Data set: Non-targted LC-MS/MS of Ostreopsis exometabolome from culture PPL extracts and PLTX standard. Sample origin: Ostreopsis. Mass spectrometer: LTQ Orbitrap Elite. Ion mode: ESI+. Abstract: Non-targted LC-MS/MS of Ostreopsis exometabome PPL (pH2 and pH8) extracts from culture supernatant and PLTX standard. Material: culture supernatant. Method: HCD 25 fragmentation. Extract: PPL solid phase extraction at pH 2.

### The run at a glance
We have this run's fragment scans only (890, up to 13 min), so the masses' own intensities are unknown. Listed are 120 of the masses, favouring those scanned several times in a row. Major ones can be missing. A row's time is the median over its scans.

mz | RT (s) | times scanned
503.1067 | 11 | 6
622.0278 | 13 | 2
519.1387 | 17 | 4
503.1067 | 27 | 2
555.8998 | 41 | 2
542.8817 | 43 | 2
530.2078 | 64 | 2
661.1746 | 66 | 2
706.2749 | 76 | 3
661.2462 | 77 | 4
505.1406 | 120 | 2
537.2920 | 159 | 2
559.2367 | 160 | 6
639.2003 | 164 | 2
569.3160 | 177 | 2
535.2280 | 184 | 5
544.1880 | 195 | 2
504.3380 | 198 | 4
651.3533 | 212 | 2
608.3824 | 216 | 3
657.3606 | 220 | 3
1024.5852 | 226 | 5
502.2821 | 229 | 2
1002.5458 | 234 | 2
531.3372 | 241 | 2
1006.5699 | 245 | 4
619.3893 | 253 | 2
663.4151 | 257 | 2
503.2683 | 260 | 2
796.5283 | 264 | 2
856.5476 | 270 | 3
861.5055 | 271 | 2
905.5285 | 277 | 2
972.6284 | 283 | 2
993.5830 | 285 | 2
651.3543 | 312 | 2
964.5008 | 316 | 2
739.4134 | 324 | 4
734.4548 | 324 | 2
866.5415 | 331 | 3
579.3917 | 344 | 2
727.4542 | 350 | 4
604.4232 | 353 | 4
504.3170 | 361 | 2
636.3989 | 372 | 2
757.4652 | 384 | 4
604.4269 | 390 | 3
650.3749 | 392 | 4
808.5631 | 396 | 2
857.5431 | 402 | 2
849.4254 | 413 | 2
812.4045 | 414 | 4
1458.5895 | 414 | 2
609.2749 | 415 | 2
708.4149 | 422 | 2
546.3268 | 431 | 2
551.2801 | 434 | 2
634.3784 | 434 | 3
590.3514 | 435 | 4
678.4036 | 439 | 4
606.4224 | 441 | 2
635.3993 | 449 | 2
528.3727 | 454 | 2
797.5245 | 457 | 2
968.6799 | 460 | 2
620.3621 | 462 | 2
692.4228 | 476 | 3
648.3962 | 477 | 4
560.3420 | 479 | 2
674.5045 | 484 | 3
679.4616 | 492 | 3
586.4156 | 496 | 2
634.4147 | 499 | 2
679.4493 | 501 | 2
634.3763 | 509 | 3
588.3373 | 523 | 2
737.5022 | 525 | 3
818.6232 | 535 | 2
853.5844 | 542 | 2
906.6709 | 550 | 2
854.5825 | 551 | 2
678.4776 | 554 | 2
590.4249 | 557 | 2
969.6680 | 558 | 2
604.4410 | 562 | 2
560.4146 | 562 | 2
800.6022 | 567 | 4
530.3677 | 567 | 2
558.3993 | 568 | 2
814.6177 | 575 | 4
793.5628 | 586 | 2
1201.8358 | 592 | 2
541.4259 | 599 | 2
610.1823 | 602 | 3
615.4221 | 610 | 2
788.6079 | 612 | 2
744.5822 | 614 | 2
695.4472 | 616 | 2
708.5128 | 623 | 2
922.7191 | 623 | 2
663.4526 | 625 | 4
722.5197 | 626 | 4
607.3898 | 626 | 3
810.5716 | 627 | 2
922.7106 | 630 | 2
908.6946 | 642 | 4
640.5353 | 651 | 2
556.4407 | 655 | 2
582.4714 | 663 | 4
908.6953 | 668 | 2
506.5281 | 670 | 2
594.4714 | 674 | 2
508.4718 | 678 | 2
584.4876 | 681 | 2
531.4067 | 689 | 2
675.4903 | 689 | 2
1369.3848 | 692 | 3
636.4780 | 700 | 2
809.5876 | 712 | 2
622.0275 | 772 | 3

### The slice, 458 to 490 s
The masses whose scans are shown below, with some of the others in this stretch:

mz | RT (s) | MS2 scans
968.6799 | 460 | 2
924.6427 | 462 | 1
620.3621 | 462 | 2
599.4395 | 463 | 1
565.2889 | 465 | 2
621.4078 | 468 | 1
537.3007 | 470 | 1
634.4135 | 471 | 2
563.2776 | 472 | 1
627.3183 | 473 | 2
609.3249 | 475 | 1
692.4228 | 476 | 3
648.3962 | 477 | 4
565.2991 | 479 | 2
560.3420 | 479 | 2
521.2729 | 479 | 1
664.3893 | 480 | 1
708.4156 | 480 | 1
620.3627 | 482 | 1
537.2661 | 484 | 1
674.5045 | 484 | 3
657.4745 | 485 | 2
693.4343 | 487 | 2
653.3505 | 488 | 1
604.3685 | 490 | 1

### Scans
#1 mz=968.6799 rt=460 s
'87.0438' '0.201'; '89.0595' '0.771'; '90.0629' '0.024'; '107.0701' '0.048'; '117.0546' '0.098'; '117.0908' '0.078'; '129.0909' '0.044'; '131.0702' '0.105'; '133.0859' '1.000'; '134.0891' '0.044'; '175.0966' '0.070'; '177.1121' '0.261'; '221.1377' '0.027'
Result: By mass alone: 131.0702 C6H11O3+, 117.0908 C6H13O2+, 117.0546 C5H9O3+, 89.0595 C4H9O2+, 87.0438 C4H7O2+. Often a marker: 89.0595 (polyethylene glycol unit); isomers are possible.

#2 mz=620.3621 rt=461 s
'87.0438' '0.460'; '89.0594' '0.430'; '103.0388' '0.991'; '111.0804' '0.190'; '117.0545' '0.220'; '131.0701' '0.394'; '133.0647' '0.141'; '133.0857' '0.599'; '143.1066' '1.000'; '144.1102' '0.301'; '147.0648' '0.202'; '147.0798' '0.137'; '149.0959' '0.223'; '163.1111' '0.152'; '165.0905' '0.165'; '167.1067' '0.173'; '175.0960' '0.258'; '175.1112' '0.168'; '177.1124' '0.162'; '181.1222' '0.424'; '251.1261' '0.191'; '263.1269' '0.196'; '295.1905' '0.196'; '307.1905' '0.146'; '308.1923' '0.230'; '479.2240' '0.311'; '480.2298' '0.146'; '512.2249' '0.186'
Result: By mass alone: 149.0959 C10H13O+, 143.1066 C8H15O2+, 131.0701 C6H11O3+, 117.0545 C5H9O3+, 111.0804 C7H11O+, 103.0388 C4H7O3+, 89.0594 C4H9O2+, 87.0438 C4H7O2+. Often a marker: 89.0594 (polyethylene glycol unit); isomers are possible.

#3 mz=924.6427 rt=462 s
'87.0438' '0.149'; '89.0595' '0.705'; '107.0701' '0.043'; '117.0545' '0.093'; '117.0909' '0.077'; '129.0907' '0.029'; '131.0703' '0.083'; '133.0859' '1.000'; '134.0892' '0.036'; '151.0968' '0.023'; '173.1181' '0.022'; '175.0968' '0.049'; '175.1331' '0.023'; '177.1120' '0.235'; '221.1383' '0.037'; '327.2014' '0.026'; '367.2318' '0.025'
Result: Tentatively CCCCCCCCCCOCCOCCOCCOCCOCCOCCOCCOCCOCCOCCOCCOCCOCCOCCOCCOCCOCCO or a related isomer (C44H90O18, [M+NH4]+). Confidence 0.51.
Structure candidates for C44H90O18 [M+NH4]+, most likely first:
0.41 CCCCCCCCCCOCCOCCOCCOCCOCCOCCOCCOCCOCCOCCOCCOCCOCCOCCOCCOCCOCCO
0.59 something else
Peaks:
87.0438 = C4H7O2+
89.0595 = C4H9O2+
107.0701 = C4H11O3+
117.0545 = C5H9O3+
117.0909 = C6H13O2+
131.0703 = C6H11O3+
175.0968 = C8H15O4+
177.1120 = C8H17O4+

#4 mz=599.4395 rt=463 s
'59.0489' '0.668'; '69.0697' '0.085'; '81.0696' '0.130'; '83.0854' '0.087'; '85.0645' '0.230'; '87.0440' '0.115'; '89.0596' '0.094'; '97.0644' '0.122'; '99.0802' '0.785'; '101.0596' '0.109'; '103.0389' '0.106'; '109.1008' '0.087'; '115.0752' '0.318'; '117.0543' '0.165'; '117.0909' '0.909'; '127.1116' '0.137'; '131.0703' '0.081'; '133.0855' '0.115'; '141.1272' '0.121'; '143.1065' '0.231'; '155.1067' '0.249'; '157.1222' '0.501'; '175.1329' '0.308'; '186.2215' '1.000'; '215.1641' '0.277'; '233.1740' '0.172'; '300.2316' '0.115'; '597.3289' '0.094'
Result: By mass alone: 157.1222 C9H17O2+, 155.1067 C9H15O2+, 143.1065 C8H15O2+, 141.1272 C9H17O+, 131.0703 C6H11O3+, 127.1116 C8H15O+, 117.0909 C6H13O2+, 117.0543 C5H9O3+, 115.0752 C6H11O2+, 109.1008 C8H13+, 103.0389 C4H7O3+, 101.0596 C5H9O2+, 99.0802 C6H11O+, 89.0596 C4H9O2+, 87.0440 C4H7O2+, 83.0854 C6H11+, 81.0696 C6H9+, 69.0697 C5H9+, 59.0489 C3H7O+.

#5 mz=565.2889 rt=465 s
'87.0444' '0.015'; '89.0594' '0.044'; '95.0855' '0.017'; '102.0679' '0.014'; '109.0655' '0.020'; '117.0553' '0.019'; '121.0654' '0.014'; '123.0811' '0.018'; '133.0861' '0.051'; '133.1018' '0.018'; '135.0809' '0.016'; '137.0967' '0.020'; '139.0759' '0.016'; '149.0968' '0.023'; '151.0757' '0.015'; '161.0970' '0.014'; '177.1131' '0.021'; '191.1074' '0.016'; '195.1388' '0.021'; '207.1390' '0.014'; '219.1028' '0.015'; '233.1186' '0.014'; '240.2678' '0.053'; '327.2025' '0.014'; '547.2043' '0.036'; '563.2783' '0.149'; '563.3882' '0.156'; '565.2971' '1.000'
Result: By mass alone: 151.0757 C9H11O2+, 139.0759 C8H11O2+, 135.0809 C9H11O+, 121.0654 C8H9O+, 95.0855 C7H11+, 89.0594 C4H9O2+, 87.0444 C4H7O2+. Often a marker: 89.0594 (polyethylene glycol unit); isomers are possible.

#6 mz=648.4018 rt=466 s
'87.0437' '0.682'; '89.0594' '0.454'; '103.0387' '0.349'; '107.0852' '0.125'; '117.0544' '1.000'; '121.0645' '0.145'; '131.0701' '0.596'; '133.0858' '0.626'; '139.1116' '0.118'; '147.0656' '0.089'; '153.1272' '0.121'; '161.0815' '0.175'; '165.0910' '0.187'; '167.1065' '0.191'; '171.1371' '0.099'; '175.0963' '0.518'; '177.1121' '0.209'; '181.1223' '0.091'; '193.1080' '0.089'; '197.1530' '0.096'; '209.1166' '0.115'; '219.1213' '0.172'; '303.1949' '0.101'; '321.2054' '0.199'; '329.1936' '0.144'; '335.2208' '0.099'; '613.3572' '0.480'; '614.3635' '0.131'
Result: By mass alone: 153.1272 C10H17O+, 139.1116 C9H15O+, 131.0701 C6H11O3+, 117.0544 C5H9O3+, 107.0852 C8H11+, 103.0387 C4H7O3+, 89.0594 C4H9O2+, 87.0437 C4H7O2+. Often a marker: 89.0594 (polyethylene glycol unit); isomers are possible.

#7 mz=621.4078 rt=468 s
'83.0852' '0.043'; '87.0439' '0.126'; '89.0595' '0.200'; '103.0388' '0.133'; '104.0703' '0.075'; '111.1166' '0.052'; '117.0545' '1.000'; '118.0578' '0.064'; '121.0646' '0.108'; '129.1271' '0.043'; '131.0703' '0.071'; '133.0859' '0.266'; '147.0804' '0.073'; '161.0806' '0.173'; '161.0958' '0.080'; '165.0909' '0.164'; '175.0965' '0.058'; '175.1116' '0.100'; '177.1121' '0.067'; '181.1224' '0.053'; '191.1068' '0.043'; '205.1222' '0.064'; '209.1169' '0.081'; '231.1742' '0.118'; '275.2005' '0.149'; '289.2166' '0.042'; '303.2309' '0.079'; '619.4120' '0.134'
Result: By mass alone: 131.0703 C6H11O3+, 121.0646 C8H9O+, 117.0545 C5H9O3+, 111.1166 C8H15+, 104.0703 C4H10NO2+, 103.0388 C4H7O3+, 89.0595 C4H9O2+, 87.0439 C4H7O2+. Often a marker: 89.0595 (polyethylene glycol unit); isomers are possible.

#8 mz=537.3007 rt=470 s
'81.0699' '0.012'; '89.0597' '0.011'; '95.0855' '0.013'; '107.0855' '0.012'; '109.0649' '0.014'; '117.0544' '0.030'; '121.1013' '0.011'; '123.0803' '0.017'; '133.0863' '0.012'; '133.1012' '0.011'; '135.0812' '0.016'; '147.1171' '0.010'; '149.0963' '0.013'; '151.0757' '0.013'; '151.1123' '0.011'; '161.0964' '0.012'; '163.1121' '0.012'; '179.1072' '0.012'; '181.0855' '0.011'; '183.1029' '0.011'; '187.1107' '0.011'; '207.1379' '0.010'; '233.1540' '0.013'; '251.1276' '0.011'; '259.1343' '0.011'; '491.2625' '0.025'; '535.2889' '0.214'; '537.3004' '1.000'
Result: By mass alone: 163.1121 C11H15O+, 151.1123 C10H15O+, 151.0757 C9H11O2+, 149.0963 C10H13O+, 123.0803 C8H11O+, 121.1013 C9H13+, 117.0544 C5H9O3+, 109.0649 C7H9O+, 107.0855 C8H11+, 95.0855 C7H11+, 89.0597 C4H9O2+, 81.0699 C6H9+.

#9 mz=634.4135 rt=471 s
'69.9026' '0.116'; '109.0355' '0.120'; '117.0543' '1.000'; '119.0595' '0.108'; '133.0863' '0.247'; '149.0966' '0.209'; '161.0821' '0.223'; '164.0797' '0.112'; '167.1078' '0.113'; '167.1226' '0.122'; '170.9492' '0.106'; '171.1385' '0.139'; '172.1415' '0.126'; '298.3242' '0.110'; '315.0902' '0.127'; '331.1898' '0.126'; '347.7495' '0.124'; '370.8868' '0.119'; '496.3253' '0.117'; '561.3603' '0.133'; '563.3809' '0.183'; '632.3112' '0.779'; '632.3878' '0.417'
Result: By mass alone: 171.1385 C10H19O2+, 149.0966 C10H13O+, 119.0595 C7H7N2+, 117.0543 C5H9O3+.

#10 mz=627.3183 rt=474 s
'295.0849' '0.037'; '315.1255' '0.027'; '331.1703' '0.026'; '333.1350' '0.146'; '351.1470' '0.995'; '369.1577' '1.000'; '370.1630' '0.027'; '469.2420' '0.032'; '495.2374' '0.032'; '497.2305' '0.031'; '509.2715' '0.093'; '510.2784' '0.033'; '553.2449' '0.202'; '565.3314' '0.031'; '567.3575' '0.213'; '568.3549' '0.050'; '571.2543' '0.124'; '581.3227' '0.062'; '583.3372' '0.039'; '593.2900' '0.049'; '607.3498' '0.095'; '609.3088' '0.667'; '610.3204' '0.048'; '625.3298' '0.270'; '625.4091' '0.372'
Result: Losses from the precursor: H2O to 609.3088, C4H8 to 571.2543. Candidate ion formulas, none certain: C36H43N4O6+ 0.17; C32H51O10S+ 0.14.

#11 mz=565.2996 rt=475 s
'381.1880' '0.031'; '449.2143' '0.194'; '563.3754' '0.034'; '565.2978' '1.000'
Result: Ion formula probably C28H46NaO10+. This scan alone may not settle the call. Confidence 0.77.
Peaks:
381.1880 = C18H30NaO7+
449.2143 = C22H34NaO8+
565.2978 = C28H46NaO10+ (precursor)

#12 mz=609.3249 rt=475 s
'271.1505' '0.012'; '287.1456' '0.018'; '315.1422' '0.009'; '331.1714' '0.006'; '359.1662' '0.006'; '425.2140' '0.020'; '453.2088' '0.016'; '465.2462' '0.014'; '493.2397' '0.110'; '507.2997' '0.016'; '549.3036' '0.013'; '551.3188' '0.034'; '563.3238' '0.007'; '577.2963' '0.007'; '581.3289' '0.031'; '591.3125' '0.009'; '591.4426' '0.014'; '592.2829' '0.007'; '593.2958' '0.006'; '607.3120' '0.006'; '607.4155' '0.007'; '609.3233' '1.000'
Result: Losses from the precursor: CO to 581.3289, C2H4O2 to 549.3036.

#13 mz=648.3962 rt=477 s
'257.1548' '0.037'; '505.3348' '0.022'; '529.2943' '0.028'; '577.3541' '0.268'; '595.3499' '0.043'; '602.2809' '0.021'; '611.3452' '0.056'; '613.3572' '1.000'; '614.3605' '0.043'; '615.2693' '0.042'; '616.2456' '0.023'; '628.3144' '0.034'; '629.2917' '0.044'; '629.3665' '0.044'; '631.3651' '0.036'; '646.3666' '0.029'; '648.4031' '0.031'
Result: Ion formula probably C33H54N5O8+. Confidence 0.57.
Peaks:
595.3499 = C33H47N4O6+ loss of 2 H2O + NH3
613.3572 = C33H49N4O7+ loss of H2O + NH3
648.4031 = C33H54N5O8+ (precursor)

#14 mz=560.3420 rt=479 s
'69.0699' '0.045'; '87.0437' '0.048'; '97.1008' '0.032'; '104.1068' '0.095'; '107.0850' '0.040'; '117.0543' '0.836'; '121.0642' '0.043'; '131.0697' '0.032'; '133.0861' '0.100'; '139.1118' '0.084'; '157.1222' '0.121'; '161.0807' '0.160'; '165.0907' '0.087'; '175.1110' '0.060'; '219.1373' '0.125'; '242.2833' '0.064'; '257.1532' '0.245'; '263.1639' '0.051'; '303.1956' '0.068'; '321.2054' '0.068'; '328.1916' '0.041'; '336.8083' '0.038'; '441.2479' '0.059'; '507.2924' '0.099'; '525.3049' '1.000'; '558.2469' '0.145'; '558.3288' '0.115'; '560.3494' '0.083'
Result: Ion formula probably C28H50NO10+. This ion alone may not settle the call. Confidence 0.77.
Peaks:
69.0699 = C5H9+
87.0437 = C4H7O2+
104.1068 = C5H14NO+
107.0850 = C8H11+
117.0543 = C5H9O3+
121.0642 = C8H9O+
139.1118 = C9H15O+
157.1222 = C9H17O2+
161.0807 = C7H13O4+
165.0907 = C10H13O2+
175.1110 = C12H15O+
219.1373 = C14H19O2+
242.2833 = C16H36N+
257.1532 = C17H21O2+
263.1639 = C16H23O3+
303.1956 = C19H27O3+
321.2054 = C19H29O4+
441.2479 = C23H37O8+
507.2924 = C28H43O8+ loss of 2 H2O + NH3
525.3049 = C28H45O9+ loss of H2O + NH3

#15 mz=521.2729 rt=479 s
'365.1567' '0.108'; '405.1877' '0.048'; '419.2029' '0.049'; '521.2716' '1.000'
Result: Ion formula probably C26H42NaO9+. Confidence 0.85.
Structure candidates for C26H42O9 [M+Na]+, most likely first:
0.09 Mupirocin F, CC(=CC(=O)OCCCCCCCCC(=O)O)CC1OCC(CC2OC2C(C)C(C)O)C(=O)C1O
0.05 Desepoxy-mupirocin P, CC(=CC(=O)OCCCCCCCCC(=O)O)CC1OCC(O)(CC=CC(C)C(C)O)C(O)C1=O
0.86 something else
Peaks:
365.1567 = C17H26NaO7+
405.1877 = C20H30NaO7+
419.2029 = C21H32NaO7+
521.2716 = C26H42NaO9+ (precursor)

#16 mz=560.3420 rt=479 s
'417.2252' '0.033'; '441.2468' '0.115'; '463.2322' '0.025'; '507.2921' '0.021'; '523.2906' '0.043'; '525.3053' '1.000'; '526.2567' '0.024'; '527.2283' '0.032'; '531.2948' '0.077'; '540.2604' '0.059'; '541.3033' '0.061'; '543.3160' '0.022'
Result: Ion formula probably C28H50NO10+. This ion alone may not settle the call. Confidence 0.77.
Peaks:
441.2468 = C23H37O8+
525.3053 = C28H45O9+ loss of H2O + NH3

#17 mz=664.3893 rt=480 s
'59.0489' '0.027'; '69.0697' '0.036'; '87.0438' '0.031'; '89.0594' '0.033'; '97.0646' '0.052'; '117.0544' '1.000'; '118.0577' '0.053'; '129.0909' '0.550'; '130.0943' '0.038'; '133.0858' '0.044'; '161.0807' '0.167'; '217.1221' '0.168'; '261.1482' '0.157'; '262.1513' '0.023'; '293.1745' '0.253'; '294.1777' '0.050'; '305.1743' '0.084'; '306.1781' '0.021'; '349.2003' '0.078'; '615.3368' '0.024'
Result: By mass alone: 129.0909 C7H13O2+, 117.0544 C5H9O3+, 97.0646 C6H9O+.

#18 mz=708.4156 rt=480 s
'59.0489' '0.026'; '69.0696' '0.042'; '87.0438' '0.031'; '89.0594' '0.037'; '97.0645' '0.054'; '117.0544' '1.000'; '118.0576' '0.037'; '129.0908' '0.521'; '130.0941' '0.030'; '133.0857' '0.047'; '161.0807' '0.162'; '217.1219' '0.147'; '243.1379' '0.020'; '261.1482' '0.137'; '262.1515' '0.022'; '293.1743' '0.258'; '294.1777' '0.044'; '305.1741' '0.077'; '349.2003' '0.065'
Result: By mass alone: 129.0908 C7H13O2+, 117.0544 C5H9O3+.

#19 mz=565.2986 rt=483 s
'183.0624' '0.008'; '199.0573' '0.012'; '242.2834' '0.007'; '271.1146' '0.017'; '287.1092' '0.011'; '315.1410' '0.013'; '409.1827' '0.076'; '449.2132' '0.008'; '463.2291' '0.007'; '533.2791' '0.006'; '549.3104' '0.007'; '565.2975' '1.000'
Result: Ion formula probably C28H46NaO10+. Confidence 0.79.
Peaks:
183.0624 = C7H12NaO4+
199.0573 = C7H12NaO5+
271.1146 = C11H20NaO6+
287.1092 = C11H20NaO7+
315.1410 = C13H24NaO7+
409.1827 = C19H30NaO8+
449.2132 = C22H34NaO8+
463.2291 = C23H36NaO8+
565.2975 = C28H46NaO10+ (precursor)

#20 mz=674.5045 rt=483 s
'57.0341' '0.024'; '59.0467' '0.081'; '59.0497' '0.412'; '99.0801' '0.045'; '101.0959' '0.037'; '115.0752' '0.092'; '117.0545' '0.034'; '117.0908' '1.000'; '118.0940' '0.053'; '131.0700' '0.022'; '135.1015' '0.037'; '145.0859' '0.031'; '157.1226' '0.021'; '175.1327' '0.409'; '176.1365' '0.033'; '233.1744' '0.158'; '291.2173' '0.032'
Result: Likely PPG (11), CC(O)COC(C)COC(C)COC(C)COC(C)COC(C)COC(C)COC(C)COC(C)COC(C)COC(C)CO (C33H68O12, [M+NH4]+). Confidence 0.88.
Structure candidates for C33H68O12 [M+NH4]+, most likely first:
0.88 PPG (11), CC(O)COC(C)COC(C)COC(C)COC(C)COC(C)COC(C)COC(C)COC(C)COC(C)COC(C)CO
0.12 something else
Peaks:
59.0497 = C3H7O+
99.0801 = C6H11O+
115.0752 = C6H11O2+
117.0908 = C6H13O2+
175.1327 = C9H19O3+
233.1744 = C12H25O4+

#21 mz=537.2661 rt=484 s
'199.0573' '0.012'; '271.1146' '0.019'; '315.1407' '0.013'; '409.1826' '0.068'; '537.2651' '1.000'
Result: Ion formula probably C26H42NaO10+. Confidence 0.72.
Peaks:
199.0573 = C7H12NaO5+
271.1146 = C11H20NaO6+
315.1407 = C13H24NaO7+
409.1826 = C19H30NaO8+
537.2651 = C26H42NaO10+ (precursor)

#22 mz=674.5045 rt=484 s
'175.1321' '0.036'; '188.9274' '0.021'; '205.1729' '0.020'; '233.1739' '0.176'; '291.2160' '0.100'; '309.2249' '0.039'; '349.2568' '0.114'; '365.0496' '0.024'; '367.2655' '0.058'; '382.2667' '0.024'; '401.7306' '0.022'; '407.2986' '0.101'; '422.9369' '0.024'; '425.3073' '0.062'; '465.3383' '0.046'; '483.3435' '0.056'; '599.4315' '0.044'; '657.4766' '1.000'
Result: Likely PPG (11), CC(O)COC(C)COC(C)COC(C)COC(C)COC(C)COC(C)COC(C)COC(C)COC(C)COC(C)CO (C33H68O12, [M+NH4]+). This scan alone may not settle the call. Confidence 0.82.
Structure candidates for C33H68O12 [M+NH4]+, most likely first:
0.82 PPG (11), CC(O)COC(C)COC(C)COC(C)COC(C)COC(C)COC(C)COC(C)COC(C)COC(C)COC(C)CO
0.18 something else
Peaks:
233.1739 = C12H25O4+
291.2160 = C15H31O5+
349.2568 = C18H37O6+
657.4766 = C33H69O12+ loss of NH3

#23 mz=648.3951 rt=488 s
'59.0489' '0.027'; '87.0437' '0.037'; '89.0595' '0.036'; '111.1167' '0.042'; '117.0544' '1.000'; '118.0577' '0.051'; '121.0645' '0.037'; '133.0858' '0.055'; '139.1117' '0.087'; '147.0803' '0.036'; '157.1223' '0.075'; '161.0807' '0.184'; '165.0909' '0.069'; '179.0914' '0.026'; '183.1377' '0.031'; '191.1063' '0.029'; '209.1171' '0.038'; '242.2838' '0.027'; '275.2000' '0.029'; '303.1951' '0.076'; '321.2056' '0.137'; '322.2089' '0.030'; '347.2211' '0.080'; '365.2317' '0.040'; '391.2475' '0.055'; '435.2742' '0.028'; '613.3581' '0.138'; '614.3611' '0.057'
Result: Likely formula C32H54O12 ([M+NH4]+, ion C32H58NO12+). Confidence 0.99.
Peaks:
111.1167 = C8H15+
117.0544 = C5H9O3+
139.1117 = C9H15O+
157.1223 = C9H17O2+
161.0807 = C7H13O4+
165.0909 = C10H13O2+
303.1951 = C19H27O3+
321.2056 = C19H29O4+
347.2211 = C21H31O4+
365.2317 = C21H33O5+
613.3581 = C32H53O11+ loss of H2O + NH3

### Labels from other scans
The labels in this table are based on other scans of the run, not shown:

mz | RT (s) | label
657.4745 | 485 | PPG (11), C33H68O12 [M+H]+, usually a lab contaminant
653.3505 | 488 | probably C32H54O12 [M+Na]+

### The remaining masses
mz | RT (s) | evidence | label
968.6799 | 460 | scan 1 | unknown
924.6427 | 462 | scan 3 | tentatively CCCCCCCCCCOCCOCCOCCOCCOCCOCCOCCOCCOCCOCCOCCOCCOCCOCCOCCOCCOCCO or an isomer, C44H90O18 [M+NH4]+, usually a lab contaminant
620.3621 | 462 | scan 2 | unknown
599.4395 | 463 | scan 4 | unknown
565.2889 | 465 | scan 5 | unknown
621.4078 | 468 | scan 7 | unknown
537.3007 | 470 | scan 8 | unknown
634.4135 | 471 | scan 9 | unknown
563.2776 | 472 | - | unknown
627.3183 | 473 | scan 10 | unknown
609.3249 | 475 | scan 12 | unknown
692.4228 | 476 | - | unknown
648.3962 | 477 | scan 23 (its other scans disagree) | probably C32H54O12 [M+NH4]+
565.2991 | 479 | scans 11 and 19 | tentatively C28H46NaO10+
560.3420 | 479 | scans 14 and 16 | tentatively C28H50NO10+
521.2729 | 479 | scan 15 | tentatively C26H42NaO9+
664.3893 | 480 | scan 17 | unknown
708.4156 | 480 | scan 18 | unknown
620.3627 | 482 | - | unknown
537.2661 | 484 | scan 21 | tentatively C26H42NaO10+
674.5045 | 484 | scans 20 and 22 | likely PPG (11), C33H68O12 [M+NH4]+, usually a lab contaminant
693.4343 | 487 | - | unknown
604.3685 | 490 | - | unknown